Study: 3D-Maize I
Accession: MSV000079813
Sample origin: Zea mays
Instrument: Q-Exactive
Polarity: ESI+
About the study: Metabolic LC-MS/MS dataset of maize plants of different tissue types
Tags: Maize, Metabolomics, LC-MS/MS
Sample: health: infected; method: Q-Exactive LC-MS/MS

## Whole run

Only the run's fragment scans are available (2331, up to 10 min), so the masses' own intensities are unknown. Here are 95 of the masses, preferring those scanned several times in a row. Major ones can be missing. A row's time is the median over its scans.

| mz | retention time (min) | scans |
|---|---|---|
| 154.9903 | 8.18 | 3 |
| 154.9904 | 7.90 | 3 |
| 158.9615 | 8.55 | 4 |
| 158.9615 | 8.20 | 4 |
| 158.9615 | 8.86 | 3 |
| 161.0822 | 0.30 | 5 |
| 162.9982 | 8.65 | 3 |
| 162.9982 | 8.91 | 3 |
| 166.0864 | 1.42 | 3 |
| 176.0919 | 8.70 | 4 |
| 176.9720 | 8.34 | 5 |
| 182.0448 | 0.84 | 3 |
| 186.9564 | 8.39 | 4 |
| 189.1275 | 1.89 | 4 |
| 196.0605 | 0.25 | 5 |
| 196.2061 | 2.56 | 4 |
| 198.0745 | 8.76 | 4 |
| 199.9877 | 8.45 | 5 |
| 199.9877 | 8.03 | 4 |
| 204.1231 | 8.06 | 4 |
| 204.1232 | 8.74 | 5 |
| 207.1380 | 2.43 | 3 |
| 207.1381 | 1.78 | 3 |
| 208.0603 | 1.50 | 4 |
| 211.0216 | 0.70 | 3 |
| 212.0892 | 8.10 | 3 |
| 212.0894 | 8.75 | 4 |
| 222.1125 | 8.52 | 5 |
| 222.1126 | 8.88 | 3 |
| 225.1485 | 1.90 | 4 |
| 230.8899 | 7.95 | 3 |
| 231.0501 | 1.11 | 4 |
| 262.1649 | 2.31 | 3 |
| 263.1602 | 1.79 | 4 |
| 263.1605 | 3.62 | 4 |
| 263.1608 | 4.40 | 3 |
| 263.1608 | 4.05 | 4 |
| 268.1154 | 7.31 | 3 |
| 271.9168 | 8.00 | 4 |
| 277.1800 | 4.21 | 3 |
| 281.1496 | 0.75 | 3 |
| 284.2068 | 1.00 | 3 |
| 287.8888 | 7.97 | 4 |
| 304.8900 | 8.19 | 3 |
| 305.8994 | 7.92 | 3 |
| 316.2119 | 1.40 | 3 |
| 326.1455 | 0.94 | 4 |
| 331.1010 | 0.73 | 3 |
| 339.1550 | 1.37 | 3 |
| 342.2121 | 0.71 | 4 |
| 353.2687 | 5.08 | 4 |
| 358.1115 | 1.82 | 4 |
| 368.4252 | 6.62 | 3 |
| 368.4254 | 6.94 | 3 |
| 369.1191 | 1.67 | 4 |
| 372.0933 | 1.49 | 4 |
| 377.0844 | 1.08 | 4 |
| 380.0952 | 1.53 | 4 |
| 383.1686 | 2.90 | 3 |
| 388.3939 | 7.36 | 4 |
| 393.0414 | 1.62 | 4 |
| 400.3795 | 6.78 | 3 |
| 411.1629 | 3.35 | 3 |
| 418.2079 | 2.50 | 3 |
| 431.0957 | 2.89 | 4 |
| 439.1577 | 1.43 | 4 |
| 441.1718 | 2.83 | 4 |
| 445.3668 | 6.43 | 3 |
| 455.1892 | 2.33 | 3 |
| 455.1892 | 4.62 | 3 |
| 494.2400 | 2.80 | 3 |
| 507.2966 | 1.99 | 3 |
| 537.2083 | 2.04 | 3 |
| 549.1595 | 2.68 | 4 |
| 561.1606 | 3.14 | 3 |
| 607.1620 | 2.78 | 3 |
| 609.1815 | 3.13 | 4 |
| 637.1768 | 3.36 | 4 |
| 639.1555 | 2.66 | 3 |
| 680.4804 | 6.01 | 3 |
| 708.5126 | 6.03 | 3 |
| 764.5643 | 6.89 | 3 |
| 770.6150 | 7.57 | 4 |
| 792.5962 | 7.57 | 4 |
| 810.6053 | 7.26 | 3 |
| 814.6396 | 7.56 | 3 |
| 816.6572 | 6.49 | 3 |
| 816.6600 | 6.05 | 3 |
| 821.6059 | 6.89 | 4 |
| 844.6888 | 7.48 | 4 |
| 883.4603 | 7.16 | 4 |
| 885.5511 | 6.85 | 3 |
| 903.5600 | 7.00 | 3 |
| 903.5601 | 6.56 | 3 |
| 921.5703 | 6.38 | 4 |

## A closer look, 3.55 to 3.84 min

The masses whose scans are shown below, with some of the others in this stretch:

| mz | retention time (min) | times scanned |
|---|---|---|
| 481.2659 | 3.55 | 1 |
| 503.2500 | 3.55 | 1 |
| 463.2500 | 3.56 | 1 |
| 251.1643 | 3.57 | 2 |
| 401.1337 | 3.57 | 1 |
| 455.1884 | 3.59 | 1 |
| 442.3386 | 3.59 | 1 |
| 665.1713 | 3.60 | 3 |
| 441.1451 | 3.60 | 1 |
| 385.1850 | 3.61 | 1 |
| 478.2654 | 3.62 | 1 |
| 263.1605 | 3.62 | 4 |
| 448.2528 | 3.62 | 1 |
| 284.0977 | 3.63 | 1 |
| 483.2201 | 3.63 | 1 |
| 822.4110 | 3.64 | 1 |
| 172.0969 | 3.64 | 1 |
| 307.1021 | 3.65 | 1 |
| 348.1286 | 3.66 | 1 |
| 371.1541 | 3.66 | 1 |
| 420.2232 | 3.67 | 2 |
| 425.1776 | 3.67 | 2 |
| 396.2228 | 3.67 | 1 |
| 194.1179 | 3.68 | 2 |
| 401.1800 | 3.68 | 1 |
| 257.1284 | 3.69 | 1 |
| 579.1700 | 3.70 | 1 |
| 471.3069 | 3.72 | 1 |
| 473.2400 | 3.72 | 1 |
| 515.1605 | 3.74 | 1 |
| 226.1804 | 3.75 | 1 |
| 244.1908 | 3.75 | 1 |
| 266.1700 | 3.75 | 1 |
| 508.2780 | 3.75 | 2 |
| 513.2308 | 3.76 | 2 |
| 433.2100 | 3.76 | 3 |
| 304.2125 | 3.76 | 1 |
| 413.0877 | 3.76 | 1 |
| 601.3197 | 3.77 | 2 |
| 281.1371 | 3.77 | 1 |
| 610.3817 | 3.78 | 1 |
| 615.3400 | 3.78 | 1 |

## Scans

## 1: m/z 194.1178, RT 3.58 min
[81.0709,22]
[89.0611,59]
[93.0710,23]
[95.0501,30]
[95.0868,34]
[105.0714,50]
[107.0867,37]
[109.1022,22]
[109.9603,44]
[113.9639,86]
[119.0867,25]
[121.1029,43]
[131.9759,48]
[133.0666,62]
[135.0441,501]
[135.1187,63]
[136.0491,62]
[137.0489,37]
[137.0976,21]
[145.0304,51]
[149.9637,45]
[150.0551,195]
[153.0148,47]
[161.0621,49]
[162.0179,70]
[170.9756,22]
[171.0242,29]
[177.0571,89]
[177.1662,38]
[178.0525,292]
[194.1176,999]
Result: C11H16NO2+; most likely C11H15NO2 as [M+H]+. No structure assigned.

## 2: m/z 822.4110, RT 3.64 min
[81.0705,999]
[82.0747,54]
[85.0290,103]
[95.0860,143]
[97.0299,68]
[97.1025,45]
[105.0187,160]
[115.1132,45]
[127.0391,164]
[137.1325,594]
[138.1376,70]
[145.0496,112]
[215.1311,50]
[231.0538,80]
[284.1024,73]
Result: C38H64NO18+; most likely C38H60O18 as [M+NH4]+. No structure assigned. Confidence 0.86.
Peaks:
81.0705 = C6H9+
85.0290 = C4H5O2+
95.0860 = C7H11+
105.0187 = C3H5O4+
127.0391 = C6H7O3+
137.1325 = C10H17+
145.0496 = C6H9O4+

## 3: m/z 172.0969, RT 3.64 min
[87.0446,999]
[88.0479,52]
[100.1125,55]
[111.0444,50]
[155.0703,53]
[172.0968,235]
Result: Ion formula C8H14NO3+; adduct and structure open. Confidence 0.99.
Peaks:
87.0446 = C4H7O2+ (loss of C4H7NO)
100.1125 = C6H14N+ (loss of C2O3)
111.0444 = C6H7O2+ (loss of C2H7NO)
155.0703 = C8H11O3+ (loss of NH3)
172.0968 = C8H14NO3+ precursor

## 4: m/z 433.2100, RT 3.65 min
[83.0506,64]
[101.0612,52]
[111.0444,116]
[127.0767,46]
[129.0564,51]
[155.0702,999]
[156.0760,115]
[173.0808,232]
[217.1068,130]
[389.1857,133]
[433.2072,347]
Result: Tentatively 1,4,7,14,17,20-hexaoxacyclohexacosane-8,13,21,26-tetrone, O=C1CCCCC(=O)OCCOCCOC(=O)CCCCC(=O)OCCOCCO1 (C20H32O10, [M+H]+). Confidence 0.65.
Chance of each structure for C20H32O10 [M+H]+:
1,4,7,14,17,20-hexaoxacyclohexacosane-8,13,21,26-tetrone, O=C1CCCCC(=O)OCCOCCOC(=O)CCCCC(=O)OCCOCCO1, p=65%
something else, p=35%
Peaks:
111.0444 = C6H7O2+
155.0702 = C8H11O3+
173.0808 = C8H13O4+
217.1068 = C10H17O5+
433.2072 = C20H33O10+ precursor

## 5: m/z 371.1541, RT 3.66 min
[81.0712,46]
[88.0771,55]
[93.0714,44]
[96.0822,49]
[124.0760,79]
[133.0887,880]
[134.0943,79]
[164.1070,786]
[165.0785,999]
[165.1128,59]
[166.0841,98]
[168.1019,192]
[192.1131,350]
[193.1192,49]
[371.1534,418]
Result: Best ion formula, uncertain: C19H23N4O2S+. Confidence 0.81.
Peaks:
124.0760 = C7H10NO+
164.1070 = C10H14NO+
165.0785 = C9H11NO2+•
168.1019 = C9H14NO2+
192.1131 = C10H14N3O+ (loss of C9H9NOS)
371.1534 = C19H23N4O2S+ precursor

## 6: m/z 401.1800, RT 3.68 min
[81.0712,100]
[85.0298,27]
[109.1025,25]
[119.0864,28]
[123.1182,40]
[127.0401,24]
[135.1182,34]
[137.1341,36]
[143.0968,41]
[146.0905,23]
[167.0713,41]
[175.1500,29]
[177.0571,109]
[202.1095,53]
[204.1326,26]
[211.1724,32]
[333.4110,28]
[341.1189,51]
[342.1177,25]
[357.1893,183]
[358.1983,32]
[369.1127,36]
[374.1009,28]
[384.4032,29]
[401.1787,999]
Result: Best ion formula, uncertain: C17H30NaO9+. A better scan would help confirm this.

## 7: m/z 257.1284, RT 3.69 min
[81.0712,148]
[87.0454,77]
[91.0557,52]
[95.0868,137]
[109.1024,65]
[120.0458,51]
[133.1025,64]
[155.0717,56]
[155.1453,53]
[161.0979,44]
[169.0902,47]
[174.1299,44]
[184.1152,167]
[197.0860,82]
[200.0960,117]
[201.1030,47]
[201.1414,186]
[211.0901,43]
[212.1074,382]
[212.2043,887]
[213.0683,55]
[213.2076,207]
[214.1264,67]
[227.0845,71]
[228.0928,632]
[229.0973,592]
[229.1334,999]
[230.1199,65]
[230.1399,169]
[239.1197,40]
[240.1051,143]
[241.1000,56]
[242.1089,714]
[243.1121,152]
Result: Losses from the precursor: CO to 229.1334, C2H4 to 229.0973, CH3NO to 212.1074. No formula scored well. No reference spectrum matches.

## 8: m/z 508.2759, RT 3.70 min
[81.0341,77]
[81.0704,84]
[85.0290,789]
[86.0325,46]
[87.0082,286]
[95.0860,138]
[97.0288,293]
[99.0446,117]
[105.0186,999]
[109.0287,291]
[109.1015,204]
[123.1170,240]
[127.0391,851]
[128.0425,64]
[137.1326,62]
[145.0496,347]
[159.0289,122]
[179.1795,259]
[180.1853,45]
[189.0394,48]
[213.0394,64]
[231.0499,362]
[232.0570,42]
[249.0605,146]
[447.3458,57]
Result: C23H42NO11+; most likely C23H38O11 as [M+NH4]+. No structure assigned. Confidence 0.90.
Peaks:
81.0341 = C5H5O+
81.0704 = C6H9+
85.0290 = C4H5O2+
87.0082 = C3H3O3+
95.0860 = C7H11+
97.0288 = C5H5O2+
99.0446 = C5H7O2+
105.0186 = C3H5O4+
109.0287 = C6H5O2+
109.1015 = C8H13+
123.1170 = C9H15+
127.0391 = C6H7O3+
137.1326 = C10H17+
145.0496 = C6H9O4+
159.0289 = C6H7O5+
179.1795 = C13H23+
189.0394 = C7H9O6+
213.0394 = C9H9O6+
231.0499 = C9H11O7+
249.0605 = C9H13O8+

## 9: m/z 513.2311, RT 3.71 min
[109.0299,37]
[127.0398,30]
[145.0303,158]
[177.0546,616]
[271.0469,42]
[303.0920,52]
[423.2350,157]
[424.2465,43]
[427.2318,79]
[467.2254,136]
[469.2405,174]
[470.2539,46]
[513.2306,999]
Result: C23H38NaO11+; most likely C23H38O11 as [M+Na]+. No structure assigned. This ion alone may not settle the call. Confidence 0.84.
Peaks:
127.0398 = C6H7O3+
177.0546 = C10H9O3+
271.0469 = C11H11O8+
303.0920 = C9H19O11+
423.2350 = C21H36NaO7+ (loss of C2H2O4)
427.2318 = C20H36NaO8+ (loss of C3H2O3)
467.2254 = C22H36NaO9+ (loss of CH2O2)
469.2405 = C22H38NaO9+ (loss of CO2)
513.2306 = C23H38NaO11+ precursor

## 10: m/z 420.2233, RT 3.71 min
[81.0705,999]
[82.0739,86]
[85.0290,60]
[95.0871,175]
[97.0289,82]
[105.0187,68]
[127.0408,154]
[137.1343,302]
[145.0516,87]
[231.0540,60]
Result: C19H34NO9+; most likely C19H30O9 as [M+NH4]+. No structure assigned. This ion alone may not settle the call. Confidence 0.89.
Peaks:
81.0705 = C6H9+
85.0290 = C4H5O2+
97.0289 = C5H5O2+
105.0187 = C3H5O4+

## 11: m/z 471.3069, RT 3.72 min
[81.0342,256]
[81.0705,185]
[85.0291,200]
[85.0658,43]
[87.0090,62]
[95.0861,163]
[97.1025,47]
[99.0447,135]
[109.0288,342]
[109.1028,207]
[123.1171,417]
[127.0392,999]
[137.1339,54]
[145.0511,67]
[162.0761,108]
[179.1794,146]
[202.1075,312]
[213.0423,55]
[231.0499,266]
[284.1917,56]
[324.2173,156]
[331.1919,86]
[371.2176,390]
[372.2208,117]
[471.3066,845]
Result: Best ion formula, uncertain: C24H43N2O7+. A better scan would help confirm this. Confidence 0.75.
Peaks:
81.0342 = C5H5O+
81.0705 = C6H9+
85.0291 = C4H5O2+
85.0658 = C5H9O+
95.0861 = C7H11+
99.0447 = C5H7O2+
109.0288 = C6H5O2+
123.1171 = C9H15+
127.0392 = C6H7O3+
162.0761 = C6H12NO4+
179.1794 = C13H23+
202.1075 = C9H16NO4+
231.0499 = C9H11O7+
324.2173 = C18H30NO4+ (loss of C6H13NO3)
371.2176 = C18H31N2O6+ (loss of C6H12O)
471.3066 = C24H43N2O7+ precursor

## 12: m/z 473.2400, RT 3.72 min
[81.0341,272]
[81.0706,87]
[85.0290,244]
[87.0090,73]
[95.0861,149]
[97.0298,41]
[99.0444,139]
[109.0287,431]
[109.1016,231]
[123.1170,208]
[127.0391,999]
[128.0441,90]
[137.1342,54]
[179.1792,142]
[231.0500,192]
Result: Elutes with scan 8, and together they fit one molecule, C23H38O11, as [M+NH4]+ there and [M+H-H2O]+ here. Without that clue: Fragments with one fitting formula: 123.1170 C9H15+, 109.1016 C8H13+, 109.0287 C6H5O2+, 99.0444 C5H7O2+, 95.0861 C7H11+, 85.0290 C4H5O2+, 81.0706 C6H9+, 81.0341 C5H5O+. No formula scored well. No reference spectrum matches.

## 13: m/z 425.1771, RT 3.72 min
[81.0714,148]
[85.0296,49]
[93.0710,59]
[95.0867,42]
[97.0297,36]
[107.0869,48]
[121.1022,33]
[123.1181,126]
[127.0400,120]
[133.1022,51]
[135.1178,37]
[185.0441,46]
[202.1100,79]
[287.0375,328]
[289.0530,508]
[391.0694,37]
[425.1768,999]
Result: Elutes with scan 10, and together they fit one molecule, C19H30O9, as [M+NH4]+ there and [M+Na]+ here. The ion is then C19H30NaO9+.
Chance of each structure for C19H30O9 [M+Na]+:
C=CC(C)(CCC=C(C)C)OC1OC(COC(=O)CC(=O)O)C(O)C(O)C1O, p=41%
CC(C)=CCCC(C)=CCOC1OC(COC(=O)CC(=O)O)C(O)C(O)C1O, p=15%
something else, p=44%
Peaks:
85.0296 = C4H5O2+
93.0710 = C7H9+
95.0867 = C7H11+
121.1022 = C9H13+
123.1181 = C9H15+
127.0400 = C6H7O3+
133.1022 = C10H13+
135.1178 = C10H15+
185.0441 = C8H9O5+
287.0375 = C9H12NaO9+ (loss of C10H18)
289.0530 = C9H14NaO9+ (loss of C10H16)
425.1768 = C19H30NaO9+ precursor

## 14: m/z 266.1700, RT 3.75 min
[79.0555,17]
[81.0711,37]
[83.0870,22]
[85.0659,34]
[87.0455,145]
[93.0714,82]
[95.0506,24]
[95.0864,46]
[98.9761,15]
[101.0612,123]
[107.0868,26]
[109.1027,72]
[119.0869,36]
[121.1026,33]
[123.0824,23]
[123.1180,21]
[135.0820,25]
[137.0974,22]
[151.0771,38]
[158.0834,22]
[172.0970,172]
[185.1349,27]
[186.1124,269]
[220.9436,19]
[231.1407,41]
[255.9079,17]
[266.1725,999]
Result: Fragments with one fitting formula: 123.1180 C9H15+, 95.0864 C7H11+. No formula scored well. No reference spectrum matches.

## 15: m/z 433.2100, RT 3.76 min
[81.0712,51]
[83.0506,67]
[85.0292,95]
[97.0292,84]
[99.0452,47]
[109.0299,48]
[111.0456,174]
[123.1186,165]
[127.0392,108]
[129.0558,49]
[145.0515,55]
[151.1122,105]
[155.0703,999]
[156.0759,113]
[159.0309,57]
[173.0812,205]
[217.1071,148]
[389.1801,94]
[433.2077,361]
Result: Fragments with one fitting formula: 151.1122 C10H15O+, 97.0292 C5H5O2+, 85.0292 C4H5O2+. No formula scored well. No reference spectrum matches.

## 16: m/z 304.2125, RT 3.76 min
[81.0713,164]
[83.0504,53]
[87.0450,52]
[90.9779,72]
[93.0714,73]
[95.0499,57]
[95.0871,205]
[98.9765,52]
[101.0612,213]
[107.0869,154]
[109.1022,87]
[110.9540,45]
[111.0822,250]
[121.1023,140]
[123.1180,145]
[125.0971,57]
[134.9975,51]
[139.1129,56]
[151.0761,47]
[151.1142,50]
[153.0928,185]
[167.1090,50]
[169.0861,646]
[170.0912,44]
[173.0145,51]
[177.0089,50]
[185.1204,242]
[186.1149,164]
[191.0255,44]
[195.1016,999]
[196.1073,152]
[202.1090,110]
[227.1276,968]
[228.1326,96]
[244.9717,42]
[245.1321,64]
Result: Best ion formula, uncertain: C15H30NO5+. Much of the strong signal is not assigned to this ion.

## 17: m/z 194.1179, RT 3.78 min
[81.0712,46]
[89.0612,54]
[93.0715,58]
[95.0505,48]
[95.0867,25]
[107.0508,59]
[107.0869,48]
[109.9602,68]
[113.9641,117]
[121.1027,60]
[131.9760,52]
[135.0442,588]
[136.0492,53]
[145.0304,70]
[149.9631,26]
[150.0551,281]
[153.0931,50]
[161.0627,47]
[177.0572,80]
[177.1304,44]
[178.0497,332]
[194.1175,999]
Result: C11H16NO2+; most likely C11H15NO2 as [M+H]+. No structure assigned. A better scan would help confirm this. Confidence 0.81.
Peaks:
95.0867 = C7H11+ (loss of C4H5NO2)
135.0442 = C8H7O2+ (loss of C3H9N)
150.0551 = C8H8NO2+ (loss of C3H8)
194.1175 = C11H16NO2+ precursor

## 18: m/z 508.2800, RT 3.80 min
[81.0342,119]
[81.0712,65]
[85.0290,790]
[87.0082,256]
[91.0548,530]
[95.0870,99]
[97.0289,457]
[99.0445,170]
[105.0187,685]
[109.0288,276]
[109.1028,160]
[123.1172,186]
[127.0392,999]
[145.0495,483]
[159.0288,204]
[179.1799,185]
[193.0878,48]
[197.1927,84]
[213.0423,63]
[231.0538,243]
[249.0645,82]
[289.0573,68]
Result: Fragments with one fitting formula: 123.1172 C9H15+, 109.0288 C6H5O2+, 105.0187 C3H5O4+, 99.0445 C5H7O2+, 97.0289 C5H5O2+, 91.0548 C7H7+, 87.0082 C3H3O3+, 85.0290 C4H5O2+, 81.0342 C5H5O+. Possible markers: 91.0548 (benzyl or tropylium). Candidate ion formulas, none certain: C29H38N3O5+ 0.15. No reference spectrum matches.

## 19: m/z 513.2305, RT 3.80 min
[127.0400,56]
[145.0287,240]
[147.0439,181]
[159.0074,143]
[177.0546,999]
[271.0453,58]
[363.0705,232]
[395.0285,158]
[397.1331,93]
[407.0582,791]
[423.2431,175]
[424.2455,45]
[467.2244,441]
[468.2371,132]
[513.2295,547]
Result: C23H38NaO11+; most likely C23H38O11 as [M+Na]+. No structure assigned. This ion alone may not settle the call. Confidence 0.83.
Peaks:
127.0400 = C6H7O3+
145.0287 = C9H5O2+
147.0439 = C9H7O2+
177.0546 = C10H9O3+
271.0453 = C11H11O8+
467.2244 = C22H36NaO9+ (loss of CH2O2)
513.2295 = C23H38NaO11+ precursor

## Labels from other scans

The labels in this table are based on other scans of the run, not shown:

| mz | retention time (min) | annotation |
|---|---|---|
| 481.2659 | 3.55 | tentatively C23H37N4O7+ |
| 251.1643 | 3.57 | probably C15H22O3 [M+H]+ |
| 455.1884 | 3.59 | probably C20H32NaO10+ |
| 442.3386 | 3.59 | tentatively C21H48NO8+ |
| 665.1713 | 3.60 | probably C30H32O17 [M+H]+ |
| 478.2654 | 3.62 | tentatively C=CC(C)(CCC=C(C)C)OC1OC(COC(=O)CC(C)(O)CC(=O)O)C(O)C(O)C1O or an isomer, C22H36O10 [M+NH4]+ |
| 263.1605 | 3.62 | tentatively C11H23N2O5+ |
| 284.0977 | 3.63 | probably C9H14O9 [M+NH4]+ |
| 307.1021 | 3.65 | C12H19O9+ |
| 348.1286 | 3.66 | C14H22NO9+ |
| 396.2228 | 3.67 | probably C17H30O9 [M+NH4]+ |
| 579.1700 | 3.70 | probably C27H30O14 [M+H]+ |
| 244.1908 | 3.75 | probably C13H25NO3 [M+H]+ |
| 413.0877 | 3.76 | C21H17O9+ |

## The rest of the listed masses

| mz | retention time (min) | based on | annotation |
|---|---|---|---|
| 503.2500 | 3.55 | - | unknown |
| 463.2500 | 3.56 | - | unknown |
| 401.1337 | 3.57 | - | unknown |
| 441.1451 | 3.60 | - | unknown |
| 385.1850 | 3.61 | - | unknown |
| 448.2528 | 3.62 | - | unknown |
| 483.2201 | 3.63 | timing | probably [M+Na]+ of the molecule that gives 478.2654 (C22H36O10) |
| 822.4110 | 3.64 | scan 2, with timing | probably [2M+NH4]+ of the molecule that gives 420.2232 (C19H30O9) |
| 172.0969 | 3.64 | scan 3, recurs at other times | C8H14NO3+ (perhaps background, or a peak's tail) |
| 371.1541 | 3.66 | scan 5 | tentatively C19H23N4O2S+ |
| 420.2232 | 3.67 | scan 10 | probably C19H30O9 [M+NH4]+ |
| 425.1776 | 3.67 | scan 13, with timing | probably [M+Na]+ of the molecule that gives 420.2232 (C19H30O9) |
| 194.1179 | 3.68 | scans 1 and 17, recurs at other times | probably C11H15NO2 [M+H]+ (perhaps background, or a peak's tail) |
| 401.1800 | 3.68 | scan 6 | tentatively C17H30NaO9+ |
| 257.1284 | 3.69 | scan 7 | unknown |
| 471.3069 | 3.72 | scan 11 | tentatively C24H43N2O7+ |
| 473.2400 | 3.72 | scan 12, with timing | probably [M+H-H2O]+ of the molecule that gives 508.2780 (C23H38O11) |
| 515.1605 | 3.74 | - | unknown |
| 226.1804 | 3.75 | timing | probably [M+H-H2O]+ of the molecule that gives 244.1908 (C13H25NO3) |
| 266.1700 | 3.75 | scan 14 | unknown |
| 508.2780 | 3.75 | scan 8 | probably C23H38O11 [M+NH4]+ |
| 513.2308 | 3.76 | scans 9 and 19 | probably C23H38O11 [M+Na]+ |
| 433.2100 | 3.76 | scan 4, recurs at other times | tentatively 1,4,7,14,17,20-hexaoxacyclohexacosane-8,13,21,26-tetrone, C20H32O10 [M+H]+, usually a lab contaminant (perhaps background, or a peak's tail) |
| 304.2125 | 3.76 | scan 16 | tentatively C15H30NO5+ (the spectrum may be mixed) |
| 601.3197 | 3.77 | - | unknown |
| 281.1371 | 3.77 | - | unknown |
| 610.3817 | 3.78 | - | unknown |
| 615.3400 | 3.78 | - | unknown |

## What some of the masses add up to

- At 3.62 min, 2 masses probably come from one molecule, tentatively C=CC(C)(CCC=C(C)C)OC1OC(COC(=O)CC(C)(O)CC(=O)O)C(O)C(O)C1O or an isomer (C22H36O10): 478.2654 [M+NH4]+ and 483.2201 [M+Na]+.
- At 3.67 min, 3 masses probably come from one molecule, C19H30O9: 420.2232 [M+NH4]+, 425.1776 [M+Na]+ and 822.4110 [2M+NH4]+.
- At 3.75 min, 2 masses probably come from one molecule, C13H25NO3: 244.1908 [M+H]+ and 226.1804 [M+H-H2O]+.
- At 3.75 min, 2 masses probably come from one molecule, C23H38O11: 508.2780 [M+NH4]+ and 473.2400 [M+H-H2O]+.